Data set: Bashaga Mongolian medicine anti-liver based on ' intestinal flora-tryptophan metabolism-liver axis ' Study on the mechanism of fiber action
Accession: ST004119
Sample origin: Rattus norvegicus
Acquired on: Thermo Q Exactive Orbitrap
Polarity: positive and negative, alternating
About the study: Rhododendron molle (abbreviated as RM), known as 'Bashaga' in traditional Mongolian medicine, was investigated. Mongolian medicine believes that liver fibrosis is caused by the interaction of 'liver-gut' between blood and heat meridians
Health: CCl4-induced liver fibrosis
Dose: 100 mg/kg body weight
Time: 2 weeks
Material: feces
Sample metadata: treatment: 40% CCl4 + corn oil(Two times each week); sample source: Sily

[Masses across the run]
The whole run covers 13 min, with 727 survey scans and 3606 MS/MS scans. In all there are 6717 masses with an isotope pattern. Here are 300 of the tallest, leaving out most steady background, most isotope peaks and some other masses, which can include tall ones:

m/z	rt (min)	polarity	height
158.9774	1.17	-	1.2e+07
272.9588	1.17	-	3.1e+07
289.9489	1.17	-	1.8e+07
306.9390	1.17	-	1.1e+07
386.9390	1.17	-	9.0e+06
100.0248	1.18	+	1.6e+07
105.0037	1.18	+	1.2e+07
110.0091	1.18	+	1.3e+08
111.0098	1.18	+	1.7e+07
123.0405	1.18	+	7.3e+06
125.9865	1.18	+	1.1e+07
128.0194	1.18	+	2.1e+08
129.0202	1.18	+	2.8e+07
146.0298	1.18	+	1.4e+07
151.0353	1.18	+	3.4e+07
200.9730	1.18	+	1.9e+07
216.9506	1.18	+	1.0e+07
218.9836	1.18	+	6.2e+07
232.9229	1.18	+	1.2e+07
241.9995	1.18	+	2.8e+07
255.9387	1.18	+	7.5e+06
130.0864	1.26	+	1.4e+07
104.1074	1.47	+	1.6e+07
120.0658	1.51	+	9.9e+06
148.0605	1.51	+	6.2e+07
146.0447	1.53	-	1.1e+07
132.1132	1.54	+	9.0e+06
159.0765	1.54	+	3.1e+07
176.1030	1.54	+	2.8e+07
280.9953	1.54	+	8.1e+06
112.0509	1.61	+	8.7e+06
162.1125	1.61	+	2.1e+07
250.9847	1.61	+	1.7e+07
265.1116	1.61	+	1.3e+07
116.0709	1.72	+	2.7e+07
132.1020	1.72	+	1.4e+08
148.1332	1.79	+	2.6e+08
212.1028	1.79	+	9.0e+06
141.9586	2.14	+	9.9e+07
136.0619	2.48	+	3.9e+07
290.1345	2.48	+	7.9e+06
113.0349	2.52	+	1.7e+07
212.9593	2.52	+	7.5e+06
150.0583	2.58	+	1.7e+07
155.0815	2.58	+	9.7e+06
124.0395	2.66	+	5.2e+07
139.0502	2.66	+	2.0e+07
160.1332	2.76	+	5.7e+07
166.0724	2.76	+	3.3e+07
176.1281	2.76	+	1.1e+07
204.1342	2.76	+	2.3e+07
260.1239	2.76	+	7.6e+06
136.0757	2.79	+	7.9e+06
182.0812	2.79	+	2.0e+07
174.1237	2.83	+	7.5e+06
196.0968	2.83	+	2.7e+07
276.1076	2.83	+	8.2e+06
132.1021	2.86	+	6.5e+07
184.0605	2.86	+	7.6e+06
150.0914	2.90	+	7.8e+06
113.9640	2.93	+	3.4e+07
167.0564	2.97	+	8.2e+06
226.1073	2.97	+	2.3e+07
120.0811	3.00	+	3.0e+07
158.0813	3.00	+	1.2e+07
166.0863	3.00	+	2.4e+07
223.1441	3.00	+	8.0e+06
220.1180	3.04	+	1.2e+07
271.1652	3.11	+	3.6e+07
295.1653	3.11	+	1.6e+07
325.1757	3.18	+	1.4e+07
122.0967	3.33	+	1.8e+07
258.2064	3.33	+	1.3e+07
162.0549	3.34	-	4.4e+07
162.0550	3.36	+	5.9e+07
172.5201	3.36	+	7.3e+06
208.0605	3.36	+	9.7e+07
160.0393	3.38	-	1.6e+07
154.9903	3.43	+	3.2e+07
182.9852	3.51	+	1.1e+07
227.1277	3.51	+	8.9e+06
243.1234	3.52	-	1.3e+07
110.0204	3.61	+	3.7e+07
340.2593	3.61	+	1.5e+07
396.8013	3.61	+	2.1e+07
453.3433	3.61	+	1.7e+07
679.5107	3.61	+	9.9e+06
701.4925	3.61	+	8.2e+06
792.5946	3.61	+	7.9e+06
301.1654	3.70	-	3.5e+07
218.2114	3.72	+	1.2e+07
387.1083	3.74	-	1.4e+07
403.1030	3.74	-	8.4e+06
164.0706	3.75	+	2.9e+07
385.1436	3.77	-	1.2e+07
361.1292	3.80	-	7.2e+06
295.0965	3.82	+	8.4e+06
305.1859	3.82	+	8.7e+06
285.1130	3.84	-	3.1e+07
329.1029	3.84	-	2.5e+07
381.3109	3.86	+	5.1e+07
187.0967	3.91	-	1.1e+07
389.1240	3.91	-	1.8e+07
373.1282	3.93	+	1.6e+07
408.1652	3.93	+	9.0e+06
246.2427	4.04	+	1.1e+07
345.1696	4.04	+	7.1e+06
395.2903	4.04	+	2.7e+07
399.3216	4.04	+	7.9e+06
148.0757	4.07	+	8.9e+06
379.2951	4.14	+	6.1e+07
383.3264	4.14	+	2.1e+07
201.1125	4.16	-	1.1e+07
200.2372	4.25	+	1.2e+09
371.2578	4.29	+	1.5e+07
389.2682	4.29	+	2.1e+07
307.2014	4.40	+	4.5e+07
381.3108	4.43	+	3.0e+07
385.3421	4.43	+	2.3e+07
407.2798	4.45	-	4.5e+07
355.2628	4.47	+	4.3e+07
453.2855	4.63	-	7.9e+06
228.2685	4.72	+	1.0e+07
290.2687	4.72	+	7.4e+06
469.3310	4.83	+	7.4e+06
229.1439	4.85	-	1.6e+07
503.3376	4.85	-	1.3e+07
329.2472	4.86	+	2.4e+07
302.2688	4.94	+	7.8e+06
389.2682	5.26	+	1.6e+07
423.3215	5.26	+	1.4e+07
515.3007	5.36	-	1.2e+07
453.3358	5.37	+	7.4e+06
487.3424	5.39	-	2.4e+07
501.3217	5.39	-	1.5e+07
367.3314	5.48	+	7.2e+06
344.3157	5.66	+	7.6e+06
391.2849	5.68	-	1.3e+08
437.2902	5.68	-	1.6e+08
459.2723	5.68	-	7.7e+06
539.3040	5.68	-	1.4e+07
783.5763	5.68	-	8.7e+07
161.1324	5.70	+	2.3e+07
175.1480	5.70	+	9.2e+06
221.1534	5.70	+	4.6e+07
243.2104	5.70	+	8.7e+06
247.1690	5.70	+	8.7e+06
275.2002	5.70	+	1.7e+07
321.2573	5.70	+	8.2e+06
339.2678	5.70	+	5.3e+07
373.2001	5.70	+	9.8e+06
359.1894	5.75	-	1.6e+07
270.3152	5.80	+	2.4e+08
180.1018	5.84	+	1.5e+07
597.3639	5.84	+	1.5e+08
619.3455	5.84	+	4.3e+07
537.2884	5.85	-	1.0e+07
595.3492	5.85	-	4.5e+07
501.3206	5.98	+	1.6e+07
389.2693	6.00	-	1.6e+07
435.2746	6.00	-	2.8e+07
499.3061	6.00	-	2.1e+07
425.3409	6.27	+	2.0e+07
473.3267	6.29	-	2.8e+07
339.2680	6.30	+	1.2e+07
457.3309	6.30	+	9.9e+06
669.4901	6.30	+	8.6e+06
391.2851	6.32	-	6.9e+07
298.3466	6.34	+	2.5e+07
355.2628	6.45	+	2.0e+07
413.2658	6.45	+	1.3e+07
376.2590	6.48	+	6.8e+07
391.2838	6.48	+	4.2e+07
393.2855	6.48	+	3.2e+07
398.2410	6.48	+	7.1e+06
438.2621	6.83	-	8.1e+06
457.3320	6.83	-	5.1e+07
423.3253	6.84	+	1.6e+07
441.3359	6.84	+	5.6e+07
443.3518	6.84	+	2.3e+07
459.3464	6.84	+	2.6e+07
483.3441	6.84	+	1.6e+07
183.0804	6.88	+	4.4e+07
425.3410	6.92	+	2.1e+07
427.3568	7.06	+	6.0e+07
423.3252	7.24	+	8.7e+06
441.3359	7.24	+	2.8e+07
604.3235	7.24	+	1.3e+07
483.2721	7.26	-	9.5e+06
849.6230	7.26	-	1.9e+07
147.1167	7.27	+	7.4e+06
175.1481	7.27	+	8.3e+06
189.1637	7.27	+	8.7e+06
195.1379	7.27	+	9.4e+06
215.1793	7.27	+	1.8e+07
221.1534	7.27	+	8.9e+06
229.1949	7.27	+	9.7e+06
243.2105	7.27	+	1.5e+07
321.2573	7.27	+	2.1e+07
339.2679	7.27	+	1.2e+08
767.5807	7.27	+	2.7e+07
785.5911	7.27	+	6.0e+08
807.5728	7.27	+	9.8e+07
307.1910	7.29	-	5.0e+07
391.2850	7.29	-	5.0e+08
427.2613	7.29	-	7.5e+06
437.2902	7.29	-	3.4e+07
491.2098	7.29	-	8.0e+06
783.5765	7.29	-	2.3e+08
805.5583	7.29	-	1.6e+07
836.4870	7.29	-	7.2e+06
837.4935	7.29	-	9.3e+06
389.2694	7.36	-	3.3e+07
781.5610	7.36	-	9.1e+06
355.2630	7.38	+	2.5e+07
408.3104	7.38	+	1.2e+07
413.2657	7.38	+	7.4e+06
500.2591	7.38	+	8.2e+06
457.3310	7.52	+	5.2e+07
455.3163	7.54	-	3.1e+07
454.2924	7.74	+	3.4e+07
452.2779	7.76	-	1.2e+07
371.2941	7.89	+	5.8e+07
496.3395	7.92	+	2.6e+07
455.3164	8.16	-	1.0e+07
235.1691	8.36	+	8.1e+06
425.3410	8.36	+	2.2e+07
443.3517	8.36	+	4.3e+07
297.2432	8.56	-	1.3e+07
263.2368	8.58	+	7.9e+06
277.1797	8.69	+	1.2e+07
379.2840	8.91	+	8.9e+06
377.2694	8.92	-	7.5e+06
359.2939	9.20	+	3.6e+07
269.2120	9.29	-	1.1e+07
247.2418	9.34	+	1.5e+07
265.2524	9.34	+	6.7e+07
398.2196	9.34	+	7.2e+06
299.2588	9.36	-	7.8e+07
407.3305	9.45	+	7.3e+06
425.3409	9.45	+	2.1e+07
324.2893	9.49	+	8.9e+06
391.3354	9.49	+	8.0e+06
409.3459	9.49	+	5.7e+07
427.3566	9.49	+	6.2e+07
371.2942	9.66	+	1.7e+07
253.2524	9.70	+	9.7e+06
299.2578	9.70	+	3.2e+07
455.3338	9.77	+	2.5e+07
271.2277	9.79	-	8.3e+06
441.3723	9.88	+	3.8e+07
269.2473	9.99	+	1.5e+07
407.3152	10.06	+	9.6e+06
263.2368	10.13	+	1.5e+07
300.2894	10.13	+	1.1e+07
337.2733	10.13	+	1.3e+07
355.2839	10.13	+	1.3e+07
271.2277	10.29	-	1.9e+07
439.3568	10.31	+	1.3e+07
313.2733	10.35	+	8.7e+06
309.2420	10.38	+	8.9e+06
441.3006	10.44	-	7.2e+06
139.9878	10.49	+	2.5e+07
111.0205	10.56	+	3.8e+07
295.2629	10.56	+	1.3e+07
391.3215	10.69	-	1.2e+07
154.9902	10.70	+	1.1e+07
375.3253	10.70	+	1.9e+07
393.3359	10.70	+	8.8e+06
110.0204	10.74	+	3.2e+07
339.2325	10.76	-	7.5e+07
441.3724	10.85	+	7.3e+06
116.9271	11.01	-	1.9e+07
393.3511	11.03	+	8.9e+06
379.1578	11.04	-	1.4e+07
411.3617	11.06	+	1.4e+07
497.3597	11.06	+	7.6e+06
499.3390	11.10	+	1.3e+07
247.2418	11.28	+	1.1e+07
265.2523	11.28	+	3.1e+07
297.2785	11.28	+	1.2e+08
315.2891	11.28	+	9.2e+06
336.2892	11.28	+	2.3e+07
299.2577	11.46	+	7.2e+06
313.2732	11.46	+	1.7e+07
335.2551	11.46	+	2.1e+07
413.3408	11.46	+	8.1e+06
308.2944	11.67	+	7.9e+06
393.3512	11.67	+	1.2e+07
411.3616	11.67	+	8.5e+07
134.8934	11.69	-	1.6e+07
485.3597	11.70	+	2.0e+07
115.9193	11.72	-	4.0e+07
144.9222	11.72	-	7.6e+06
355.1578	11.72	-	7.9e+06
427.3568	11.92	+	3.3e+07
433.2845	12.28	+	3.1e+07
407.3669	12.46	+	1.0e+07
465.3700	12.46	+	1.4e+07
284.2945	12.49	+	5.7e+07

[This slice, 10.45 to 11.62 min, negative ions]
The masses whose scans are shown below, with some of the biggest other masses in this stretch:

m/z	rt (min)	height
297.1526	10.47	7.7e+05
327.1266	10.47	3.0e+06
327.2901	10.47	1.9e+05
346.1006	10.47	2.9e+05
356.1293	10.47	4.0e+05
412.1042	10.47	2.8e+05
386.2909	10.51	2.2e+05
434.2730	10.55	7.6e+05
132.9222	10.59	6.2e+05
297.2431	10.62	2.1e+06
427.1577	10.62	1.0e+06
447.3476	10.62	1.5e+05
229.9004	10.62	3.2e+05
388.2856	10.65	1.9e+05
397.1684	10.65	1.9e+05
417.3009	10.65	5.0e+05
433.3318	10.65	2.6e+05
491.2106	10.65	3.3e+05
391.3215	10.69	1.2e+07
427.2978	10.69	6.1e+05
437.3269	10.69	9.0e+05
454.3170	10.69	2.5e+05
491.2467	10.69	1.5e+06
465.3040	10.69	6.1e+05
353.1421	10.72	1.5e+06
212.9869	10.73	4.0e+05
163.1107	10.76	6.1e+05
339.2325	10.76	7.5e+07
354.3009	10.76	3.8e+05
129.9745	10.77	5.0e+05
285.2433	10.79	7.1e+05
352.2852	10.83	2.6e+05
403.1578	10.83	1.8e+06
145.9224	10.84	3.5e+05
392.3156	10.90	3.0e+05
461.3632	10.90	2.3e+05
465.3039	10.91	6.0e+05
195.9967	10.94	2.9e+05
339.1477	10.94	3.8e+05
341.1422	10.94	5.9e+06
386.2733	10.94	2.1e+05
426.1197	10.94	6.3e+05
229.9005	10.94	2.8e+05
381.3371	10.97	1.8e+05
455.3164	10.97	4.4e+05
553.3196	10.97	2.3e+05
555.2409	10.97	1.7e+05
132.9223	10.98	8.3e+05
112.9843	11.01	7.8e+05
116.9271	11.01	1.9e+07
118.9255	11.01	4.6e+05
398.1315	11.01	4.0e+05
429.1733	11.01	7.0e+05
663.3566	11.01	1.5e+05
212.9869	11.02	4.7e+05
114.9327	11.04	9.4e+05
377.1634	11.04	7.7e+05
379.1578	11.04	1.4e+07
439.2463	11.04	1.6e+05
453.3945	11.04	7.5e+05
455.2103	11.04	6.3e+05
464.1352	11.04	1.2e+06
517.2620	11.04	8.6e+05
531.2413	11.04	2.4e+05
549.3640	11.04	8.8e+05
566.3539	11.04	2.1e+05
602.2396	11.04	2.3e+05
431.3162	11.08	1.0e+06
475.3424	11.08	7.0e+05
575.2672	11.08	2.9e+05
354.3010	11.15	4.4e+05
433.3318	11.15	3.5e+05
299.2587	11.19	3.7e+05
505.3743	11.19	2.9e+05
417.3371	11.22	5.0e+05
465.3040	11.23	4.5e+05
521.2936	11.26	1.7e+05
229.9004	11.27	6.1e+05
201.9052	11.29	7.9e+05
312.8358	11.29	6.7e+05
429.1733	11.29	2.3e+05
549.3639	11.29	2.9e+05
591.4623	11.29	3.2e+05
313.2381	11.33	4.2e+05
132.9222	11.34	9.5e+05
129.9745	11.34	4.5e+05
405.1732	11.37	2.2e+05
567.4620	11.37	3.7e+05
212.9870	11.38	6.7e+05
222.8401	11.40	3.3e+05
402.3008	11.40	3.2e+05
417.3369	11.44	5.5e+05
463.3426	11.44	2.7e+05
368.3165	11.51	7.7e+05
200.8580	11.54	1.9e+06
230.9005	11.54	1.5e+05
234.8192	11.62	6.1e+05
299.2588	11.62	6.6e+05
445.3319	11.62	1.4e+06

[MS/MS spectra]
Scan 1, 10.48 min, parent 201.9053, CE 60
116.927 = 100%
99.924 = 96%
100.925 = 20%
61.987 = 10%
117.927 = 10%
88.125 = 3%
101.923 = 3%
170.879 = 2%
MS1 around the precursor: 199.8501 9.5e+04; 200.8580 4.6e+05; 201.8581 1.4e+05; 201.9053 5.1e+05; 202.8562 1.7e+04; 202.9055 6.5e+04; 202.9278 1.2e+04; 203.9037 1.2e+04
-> Reads as inorganic or metal-containing ion. (p = 0.80)

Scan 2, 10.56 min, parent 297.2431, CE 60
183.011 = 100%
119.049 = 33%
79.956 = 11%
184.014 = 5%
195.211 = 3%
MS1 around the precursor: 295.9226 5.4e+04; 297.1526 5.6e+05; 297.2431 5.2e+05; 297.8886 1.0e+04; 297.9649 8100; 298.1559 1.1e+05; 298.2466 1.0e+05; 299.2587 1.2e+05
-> Ion formula C18H33O3-; adduct and structure open. Much of the strong signal is not assigned to this ion. The spectrum may be mixed.

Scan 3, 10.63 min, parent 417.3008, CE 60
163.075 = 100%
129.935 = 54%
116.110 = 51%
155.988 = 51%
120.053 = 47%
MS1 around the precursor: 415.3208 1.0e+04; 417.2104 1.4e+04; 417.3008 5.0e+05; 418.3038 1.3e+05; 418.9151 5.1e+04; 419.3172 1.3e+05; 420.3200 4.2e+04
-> Ion formula probably C26H41O4-. Much of the strong signal is not assigned to this ion.

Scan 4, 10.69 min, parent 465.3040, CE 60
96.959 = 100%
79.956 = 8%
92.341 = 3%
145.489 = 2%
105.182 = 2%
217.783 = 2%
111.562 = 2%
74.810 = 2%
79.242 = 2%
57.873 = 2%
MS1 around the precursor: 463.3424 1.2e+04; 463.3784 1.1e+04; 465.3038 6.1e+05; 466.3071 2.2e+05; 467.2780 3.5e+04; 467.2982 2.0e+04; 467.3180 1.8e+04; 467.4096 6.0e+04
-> Ion formula C27H45O4S-; adduct and structure open. This scan alone may not settle the call.

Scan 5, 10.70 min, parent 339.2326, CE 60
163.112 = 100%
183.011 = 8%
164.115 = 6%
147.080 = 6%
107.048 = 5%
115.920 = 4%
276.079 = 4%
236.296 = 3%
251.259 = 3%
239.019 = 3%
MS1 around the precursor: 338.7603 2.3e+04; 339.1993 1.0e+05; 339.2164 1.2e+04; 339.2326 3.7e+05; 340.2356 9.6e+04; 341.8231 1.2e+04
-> Likely formula C23H32O2 ([M-H]-, ion C23H31O2-).

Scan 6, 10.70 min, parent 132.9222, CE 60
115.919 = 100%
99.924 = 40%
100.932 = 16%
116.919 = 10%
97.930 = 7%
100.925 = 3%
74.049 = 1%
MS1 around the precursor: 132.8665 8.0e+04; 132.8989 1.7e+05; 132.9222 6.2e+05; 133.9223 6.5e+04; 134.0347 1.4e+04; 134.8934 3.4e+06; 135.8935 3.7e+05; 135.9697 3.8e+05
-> Reads as inorganic or metal-containing ion. (p = 0.80)

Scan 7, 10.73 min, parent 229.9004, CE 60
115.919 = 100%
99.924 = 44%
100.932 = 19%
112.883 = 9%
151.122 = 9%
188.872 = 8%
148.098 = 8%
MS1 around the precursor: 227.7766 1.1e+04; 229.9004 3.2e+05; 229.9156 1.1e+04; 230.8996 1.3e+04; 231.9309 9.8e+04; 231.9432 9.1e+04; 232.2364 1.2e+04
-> Reads as inorganic or metal-containing ion. (p = 0.80)

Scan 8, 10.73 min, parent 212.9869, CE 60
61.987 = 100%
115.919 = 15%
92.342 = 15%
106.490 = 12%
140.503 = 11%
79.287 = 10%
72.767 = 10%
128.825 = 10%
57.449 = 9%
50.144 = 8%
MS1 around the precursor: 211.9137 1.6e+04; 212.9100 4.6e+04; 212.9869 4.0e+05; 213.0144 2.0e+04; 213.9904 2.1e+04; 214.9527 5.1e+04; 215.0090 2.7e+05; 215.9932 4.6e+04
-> Reads as inorganic or metal-containing ion. This scan alone may not settle the call. (p = 0.78)

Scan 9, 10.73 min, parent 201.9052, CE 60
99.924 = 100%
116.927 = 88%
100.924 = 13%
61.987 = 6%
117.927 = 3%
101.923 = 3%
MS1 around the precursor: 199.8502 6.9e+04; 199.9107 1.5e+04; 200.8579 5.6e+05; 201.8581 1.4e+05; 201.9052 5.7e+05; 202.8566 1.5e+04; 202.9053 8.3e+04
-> Reads as inorganic or metal-containing ion. (p = 0.80)

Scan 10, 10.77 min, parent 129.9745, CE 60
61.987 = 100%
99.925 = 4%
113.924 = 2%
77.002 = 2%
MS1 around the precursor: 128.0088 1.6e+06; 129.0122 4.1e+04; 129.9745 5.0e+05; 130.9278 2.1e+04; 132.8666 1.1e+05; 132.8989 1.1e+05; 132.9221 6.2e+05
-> Reads as inorganic or metal-containing ion. (p = 0.80)

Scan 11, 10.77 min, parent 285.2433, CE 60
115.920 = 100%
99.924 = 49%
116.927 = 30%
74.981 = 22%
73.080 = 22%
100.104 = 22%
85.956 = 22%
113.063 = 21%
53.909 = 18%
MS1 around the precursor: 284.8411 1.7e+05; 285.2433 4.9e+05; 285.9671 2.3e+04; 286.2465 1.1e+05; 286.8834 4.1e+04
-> Ion formula probably C17H33O3-. This scan alone may not settle the call. Much of the strong signal is not assigned to this ion.

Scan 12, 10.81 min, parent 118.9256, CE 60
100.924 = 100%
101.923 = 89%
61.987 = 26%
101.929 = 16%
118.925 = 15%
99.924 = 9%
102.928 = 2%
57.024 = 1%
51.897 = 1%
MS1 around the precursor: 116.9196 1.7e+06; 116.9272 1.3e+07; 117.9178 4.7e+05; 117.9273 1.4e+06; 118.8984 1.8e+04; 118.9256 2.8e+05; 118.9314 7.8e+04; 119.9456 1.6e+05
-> Reads as inorganic or metal-containing ion. (p = 0.80)

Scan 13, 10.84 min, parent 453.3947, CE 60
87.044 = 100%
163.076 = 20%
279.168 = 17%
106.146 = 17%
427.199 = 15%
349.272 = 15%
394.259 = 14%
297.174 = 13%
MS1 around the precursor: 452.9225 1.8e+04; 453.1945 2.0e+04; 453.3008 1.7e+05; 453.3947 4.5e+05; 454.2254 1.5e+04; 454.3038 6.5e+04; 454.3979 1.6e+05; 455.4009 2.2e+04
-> Ion formula probably C28H53O4-. This scan alone may not settle the call. Much of the strong signal is not assigned to this ion.

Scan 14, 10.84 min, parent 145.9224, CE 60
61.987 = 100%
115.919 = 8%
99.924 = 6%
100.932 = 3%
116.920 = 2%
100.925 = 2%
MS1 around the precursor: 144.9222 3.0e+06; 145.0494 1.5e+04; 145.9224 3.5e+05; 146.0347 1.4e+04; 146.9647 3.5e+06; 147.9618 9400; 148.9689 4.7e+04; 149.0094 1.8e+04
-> Reads as inorganic or metal-containing ion. (p = 0.80)

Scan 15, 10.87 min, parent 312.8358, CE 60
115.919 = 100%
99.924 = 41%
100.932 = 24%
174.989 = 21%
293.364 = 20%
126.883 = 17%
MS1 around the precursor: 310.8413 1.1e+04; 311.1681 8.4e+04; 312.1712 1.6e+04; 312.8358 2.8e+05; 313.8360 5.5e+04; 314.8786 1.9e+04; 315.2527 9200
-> Reads as inorganic or metal-containing ion. (p = 0.80)

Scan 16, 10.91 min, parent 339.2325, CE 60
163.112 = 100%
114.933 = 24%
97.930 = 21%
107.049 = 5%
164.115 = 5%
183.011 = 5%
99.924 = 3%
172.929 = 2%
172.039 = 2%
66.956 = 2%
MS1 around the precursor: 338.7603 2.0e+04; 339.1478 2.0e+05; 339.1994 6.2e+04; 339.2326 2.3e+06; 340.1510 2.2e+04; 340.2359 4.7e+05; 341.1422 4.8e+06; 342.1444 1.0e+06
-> [M-H]- of C23H32O2; best candidate, uncertain: 2,2`-Methylenebis(6-tert-butyl-p-cresol), Cc1cc(Cc2cc(C)cc(C(C)(C)C)c2O)c(O)c(C(C)(C)C)c1.

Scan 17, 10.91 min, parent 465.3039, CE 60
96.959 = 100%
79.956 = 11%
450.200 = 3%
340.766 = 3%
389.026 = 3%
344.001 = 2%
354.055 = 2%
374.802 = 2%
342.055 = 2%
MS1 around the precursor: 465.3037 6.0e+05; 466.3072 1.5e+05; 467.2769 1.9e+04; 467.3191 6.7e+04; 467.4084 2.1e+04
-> [M-H]- of C27H46O4S; best candidate, uncertain: cholesterol sulfate, CC(C)CCCC(C)C1CCC2C3CC=C4CC(OS(=O)(=O)O)CCC4(C)C3CCC12C.

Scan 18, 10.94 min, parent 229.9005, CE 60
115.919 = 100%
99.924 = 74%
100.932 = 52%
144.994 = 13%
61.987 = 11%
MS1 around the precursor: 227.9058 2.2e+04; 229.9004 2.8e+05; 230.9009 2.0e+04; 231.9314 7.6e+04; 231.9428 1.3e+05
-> Reads as inorganic or metal-containing ion. (p = 0.80)

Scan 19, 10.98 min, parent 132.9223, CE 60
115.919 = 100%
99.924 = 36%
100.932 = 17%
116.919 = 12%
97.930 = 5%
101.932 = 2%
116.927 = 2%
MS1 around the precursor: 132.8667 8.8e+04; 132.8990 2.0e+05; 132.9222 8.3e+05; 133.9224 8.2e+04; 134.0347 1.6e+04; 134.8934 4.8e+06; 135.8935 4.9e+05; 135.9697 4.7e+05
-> Reads as inorganic or metal-containing ion. (p = 0.80)

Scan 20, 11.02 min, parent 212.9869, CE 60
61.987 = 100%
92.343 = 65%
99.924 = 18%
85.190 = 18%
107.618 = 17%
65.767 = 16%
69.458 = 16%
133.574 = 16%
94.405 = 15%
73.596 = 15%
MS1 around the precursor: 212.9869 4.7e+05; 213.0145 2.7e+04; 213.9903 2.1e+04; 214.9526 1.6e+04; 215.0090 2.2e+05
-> Reads as inorganic or metal-containing ion. This scan alone may not settle the call. (p = 0.78)

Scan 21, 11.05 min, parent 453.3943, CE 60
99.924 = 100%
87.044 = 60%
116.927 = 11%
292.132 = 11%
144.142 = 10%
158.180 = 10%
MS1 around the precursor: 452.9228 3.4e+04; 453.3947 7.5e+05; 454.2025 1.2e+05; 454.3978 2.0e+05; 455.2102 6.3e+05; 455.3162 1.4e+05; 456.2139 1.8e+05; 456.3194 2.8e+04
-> Ion formula probably C28H53O4-. This scan alone may not settle the call. Much of the strong signal is not assigned to this ion.

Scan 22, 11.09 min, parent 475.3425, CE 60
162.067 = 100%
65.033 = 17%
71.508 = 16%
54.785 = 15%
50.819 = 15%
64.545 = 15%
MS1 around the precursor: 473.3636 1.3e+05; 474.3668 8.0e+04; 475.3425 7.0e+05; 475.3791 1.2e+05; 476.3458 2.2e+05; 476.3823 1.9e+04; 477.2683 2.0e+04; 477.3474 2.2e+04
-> Ion formula probably C29H47O5-. This scan alone may not settle the call.

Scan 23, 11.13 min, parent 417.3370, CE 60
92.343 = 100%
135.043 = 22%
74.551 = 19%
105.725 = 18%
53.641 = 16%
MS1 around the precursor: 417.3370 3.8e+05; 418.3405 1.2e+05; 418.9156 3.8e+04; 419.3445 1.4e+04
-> Ion formula probably C27H45O3-. This scan alone may not settle the call. Much of the strong signal is not assigned to this ion.

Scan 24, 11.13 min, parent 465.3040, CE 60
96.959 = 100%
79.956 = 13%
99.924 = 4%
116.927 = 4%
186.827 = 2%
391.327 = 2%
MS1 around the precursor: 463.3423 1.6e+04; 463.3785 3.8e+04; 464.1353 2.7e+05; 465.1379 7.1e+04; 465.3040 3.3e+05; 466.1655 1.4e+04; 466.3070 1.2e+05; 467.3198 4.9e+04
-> Ion formula probably C27H45O4S-.

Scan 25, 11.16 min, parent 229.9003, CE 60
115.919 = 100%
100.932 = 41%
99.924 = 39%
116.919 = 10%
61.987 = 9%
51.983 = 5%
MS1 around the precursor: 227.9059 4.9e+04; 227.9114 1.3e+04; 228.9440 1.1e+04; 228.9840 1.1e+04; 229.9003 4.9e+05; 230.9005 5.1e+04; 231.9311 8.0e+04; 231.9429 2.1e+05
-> Reads as inorganic or metal-containing ion. (p = 0.80)

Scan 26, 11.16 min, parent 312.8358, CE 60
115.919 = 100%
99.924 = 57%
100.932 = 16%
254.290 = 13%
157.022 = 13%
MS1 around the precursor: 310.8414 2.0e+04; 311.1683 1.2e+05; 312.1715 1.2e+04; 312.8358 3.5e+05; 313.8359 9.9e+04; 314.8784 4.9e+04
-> Reads as inorganic or metal-containing ion. (p = 0.80)

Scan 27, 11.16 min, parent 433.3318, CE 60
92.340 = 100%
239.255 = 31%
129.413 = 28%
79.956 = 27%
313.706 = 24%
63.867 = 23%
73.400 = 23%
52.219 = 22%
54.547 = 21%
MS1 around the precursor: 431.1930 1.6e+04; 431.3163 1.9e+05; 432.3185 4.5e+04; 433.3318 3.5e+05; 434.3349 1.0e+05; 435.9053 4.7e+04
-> Ion formula probably C27H45O4-. Much of the strong signal is not assigned to this ion.

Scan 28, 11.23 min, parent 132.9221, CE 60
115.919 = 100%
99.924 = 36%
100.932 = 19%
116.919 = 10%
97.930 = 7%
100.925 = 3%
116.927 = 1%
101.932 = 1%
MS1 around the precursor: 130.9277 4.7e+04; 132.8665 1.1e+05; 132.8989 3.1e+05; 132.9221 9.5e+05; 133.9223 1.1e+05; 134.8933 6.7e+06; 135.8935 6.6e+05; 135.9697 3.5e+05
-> Reads as inorganic or metal-containing ion. (p = 0.80)

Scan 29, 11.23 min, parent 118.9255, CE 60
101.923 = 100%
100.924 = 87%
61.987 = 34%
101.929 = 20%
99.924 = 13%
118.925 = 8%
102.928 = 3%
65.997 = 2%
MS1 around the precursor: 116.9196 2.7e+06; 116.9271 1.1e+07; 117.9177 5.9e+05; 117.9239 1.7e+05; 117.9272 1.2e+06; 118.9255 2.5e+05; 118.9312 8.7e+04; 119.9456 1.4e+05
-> Reads as inorganic or metal-containing ion. (p = 0.80)

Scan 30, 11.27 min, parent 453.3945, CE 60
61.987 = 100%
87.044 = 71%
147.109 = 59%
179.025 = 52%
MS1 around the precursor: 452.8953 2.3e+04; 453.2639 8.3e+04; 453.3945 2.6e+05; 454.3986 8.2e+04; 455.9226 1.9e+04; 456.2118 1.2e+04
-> Ion formula probably C28H53O4-. Much of the strong signal is not assigned to this ion.

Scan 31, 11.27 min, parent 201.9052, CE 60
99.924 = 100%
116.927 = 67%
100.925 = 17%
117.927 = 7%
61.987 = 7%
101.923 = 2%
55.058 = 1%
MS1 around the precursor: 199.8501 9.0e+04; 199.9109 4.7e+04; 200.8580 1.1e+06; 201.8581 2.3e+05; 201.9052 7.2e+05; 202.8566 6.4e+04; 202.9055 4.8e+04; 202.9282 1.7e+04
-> Reads as inorganic or metal-containing ion. (p = 0.80)

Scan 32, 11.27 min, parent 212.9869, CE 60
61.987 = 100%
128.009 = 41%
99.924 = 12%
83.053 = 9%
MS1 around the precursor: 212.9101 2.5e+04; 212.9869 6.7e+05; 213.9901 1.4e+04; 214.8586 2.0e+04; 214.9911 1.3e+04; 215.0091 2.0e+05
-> Reads as inorganic or metal-containing ion. (p = 0.80)

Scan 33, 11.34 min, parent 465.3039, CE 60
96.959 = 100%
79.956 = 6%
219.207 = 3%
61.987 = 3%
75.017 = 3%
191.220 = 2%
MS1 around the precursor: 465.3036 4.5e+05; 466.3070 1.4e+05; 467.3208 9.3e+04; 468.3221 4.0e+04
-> Ion formula C27H45O4S-; adduct and structure open.

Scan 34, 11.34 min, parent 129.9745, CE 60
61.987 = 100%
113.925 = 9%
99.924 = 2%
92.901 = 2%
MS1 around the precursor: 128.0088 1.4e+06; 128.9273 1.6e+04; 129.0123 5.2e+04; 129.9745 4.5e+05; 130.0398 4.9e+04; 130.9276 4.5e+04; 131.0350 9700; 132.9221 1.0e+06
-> Reads as inorganic or metal-containing ion. (p = 0.80)

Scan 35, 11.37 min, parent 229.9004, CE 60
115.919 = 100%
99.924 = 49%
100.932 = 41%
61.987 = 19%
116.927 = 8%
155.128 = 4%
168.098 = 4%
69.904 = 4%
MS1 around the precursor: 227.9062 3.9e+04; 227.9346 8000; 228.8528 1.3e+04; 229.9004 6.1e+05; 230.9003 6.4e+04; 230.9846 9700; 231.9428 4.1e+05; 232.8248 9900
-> Reads as inorganic or metal-containing ion. (p = 0.80)

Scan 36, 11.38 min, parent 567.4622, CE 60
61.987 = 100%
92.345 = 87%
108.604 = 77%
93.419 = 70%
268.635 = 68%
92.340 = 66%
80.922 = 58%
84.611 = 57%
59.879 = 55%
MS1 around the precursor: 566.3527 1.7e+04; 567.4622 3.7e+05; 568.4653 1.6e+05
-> Ion formula probably C34H63O6-. This scan alone may not settle the call. Much of the strong signal is not assigned to this ion.

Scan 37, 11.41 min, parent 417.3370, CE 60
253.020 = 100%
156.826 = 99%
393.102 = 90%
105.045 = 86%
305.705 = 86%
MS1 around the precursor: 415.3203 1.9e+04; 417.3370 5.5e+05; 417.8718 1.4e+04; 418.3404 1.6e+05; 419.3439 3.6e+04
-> Ion formula probably C27H45O3-. Much of the strong signal is not assigned to this ion.

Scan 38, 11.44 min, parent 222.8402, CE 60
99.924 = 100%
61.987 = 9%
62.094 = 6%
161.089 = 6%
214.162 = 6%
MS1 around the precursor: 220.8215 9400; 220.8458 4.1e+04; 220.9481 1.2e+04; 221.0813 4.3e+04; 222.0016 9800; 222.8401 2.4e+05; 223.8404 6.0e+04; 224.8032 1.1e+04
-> Reads as inorganic or metal-containing ion. (p = 0.65)

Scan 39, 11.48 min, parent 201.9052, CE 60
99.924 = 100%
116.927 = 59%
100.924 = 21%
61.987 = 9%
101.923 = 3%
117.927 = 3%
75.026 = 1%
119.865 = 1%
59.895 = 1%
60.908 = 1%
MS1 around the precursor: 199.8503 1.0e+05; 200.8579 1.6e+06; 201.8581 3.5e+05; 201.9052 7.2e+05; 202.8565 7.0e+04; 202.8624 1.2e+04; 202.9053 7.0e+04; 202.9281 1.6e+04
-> Reads as inorganic or metal-containing ion. (p = 0.80)

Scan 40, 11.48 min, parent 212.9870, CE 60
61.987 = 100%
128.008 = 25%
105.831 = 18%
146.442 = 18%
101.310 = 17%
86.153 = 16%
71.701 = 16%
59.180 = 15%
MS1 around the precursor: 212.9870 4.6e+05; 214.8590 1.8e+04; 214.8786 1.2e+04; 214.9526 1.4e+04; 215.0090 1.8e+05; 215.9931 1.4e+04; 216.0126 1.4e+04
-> Reads as inorganic or metal-containing ion. (p = 0.80)

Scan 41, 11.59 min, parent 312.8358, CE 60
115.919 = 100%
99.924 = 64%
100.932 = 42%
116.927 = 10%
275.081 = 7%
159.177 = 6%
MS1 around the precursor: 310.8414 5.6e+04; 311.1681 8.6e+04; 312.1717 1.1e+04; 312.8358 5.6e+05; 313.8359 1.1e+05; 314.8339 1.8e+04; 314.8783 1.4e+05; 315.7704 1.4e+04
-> Reads as inorganic or metal-containing ion. (p = 0.80)

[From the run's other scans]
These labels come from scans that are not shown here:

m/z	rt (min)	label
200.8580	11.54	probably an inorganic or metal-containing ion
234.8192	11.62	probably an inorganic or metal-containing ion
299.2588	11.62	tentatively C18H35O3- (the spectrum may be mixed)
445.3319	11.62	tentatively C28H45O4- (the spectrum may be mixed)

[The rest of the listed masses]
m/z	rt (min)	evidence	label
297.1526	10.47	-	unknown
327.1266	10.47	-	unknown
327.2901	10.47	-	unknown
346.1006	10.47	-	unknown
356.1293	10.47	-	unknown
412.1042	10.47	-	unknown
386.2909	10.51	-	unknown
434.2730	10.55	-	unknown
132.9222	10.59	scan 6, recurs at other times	probably an inorganic or metal-containing ion (perhaps background, or a peak's tail)
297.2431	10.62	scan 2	probably C18H33O3- (the spectrum may be mixed)
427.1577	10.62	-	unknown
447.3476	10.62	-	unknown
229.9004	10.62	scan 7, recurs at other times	probably an inorganic or metal-containing ion (perhaps background, or a peak's tail)
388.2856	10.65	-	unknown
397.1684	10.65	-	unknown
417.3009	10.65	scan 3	tentatively C26H41O4- (the spectrum may be mixed)
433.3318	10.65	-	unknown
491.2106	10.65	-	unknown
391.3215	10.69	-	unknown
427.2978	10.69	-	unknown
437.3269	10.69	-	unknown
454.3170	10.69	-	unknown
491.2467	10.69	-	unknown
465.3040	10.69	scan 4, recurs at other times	probably C27H45O4S- (perhaps background, or a peak's tail)
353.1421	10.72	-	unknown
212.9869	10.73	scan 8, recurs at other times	probably an inorganic or metal-containing ion (perhaps background, or a peak's tail)
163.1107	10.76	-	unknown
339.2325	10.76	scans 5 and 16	tentatively 2,2`-Methylenebis(6-tert-butyl-p-cresol), C23H32O2 [M-H]-, usually a lab contaminant
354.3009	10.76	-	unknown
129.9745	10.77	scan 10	probably an inorganic or metal-containing ion
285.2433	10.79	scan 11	tentatively C17H33O3- (the spectrum may be mixed)
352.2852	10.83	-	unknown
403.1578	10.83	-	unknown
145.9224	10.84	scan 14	probably an inorganic or metal-containing ion
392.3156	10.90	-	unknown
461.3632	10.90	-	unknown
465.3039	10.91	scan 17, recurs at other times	tentatively cholesterol sulfate, C27H46O4S [M-H]- (perhaps background, or a peak's tail)
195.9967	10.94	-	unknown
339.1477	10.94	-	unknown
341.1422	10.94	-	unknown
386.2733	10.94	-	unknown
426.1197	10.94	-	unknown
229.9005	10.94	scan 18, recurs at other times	probably an inorganic or metal-containing ion (perhaps background, or a peak's tail)
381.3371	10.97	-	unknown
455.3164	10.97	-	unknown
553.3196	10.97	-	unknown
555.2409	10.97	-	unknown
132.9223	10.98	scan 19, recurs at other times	probably an inorganic or metal-containing ion (perhaps background, or a peak's tail)
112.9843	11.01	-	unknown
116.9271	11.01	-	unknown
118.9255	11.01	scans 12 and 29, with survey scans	probably an isotope peak of 116.9271
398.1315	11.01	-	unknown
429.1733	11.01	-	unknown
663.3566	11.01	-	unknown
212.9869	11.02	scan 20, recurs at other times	probably an inorganic or metal-containing ion (perhaps background, or a peak's tail)
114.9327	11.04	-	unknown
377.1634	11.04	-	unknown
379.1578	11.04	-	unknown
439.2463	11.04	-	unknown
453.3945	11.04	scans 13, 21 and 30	tentatively C28H53O4- (the spectrum may be mixed)
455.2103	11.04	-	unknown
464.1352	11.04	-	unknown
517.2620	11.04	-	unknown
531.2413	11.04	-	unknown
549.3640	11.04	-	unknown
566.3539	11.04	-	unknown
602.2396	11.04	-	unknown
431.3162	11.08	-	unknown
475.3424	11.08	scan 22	tentatively C29H47O5-
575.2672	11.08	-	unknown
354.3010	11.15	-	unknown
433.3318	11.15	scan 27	tentatively C27H45O4- (the spectrum may be mixed)
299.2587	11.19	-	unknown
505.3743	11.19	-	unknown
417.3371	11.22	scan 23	tentatively C27H45O3- (the spectrum may be mixed)
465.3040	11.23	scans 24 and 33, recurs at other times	tentatively C27H45O4S- (perhaps background, or a peak's tail)
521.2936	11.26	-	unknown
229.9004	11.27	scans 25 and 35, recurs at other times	probably an inorganic or metal-containing ion (perhaps background, or a peak's tail)
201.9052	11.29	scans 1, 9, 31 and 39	probably an inorganic or metal-containing ion
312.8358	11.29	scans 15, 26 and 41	probably an inorganic or metal-containing ion
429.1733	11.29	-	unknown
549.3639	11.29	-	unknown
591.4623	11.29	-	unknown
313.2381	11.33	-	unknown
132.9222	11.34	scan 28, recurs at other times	probably an inorganic or metal-containing ion (perhaps background, or a peak's tail)
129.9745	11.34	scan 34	probably an inorganic or metal-containing ion
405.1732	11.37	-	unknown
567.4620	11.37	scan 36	tentatively C34H63O6- (the spectrum may be mixed)
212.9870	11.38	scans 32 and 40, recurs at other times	probably an inorganic or metal-containing ion (perhaps background, or a peak's tail)
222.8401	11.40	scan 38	probably an inorganic or metal-containing ion
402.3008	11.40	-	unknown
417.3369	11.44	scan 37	tentatively C27H45O3- (the spectrum may be mixed)
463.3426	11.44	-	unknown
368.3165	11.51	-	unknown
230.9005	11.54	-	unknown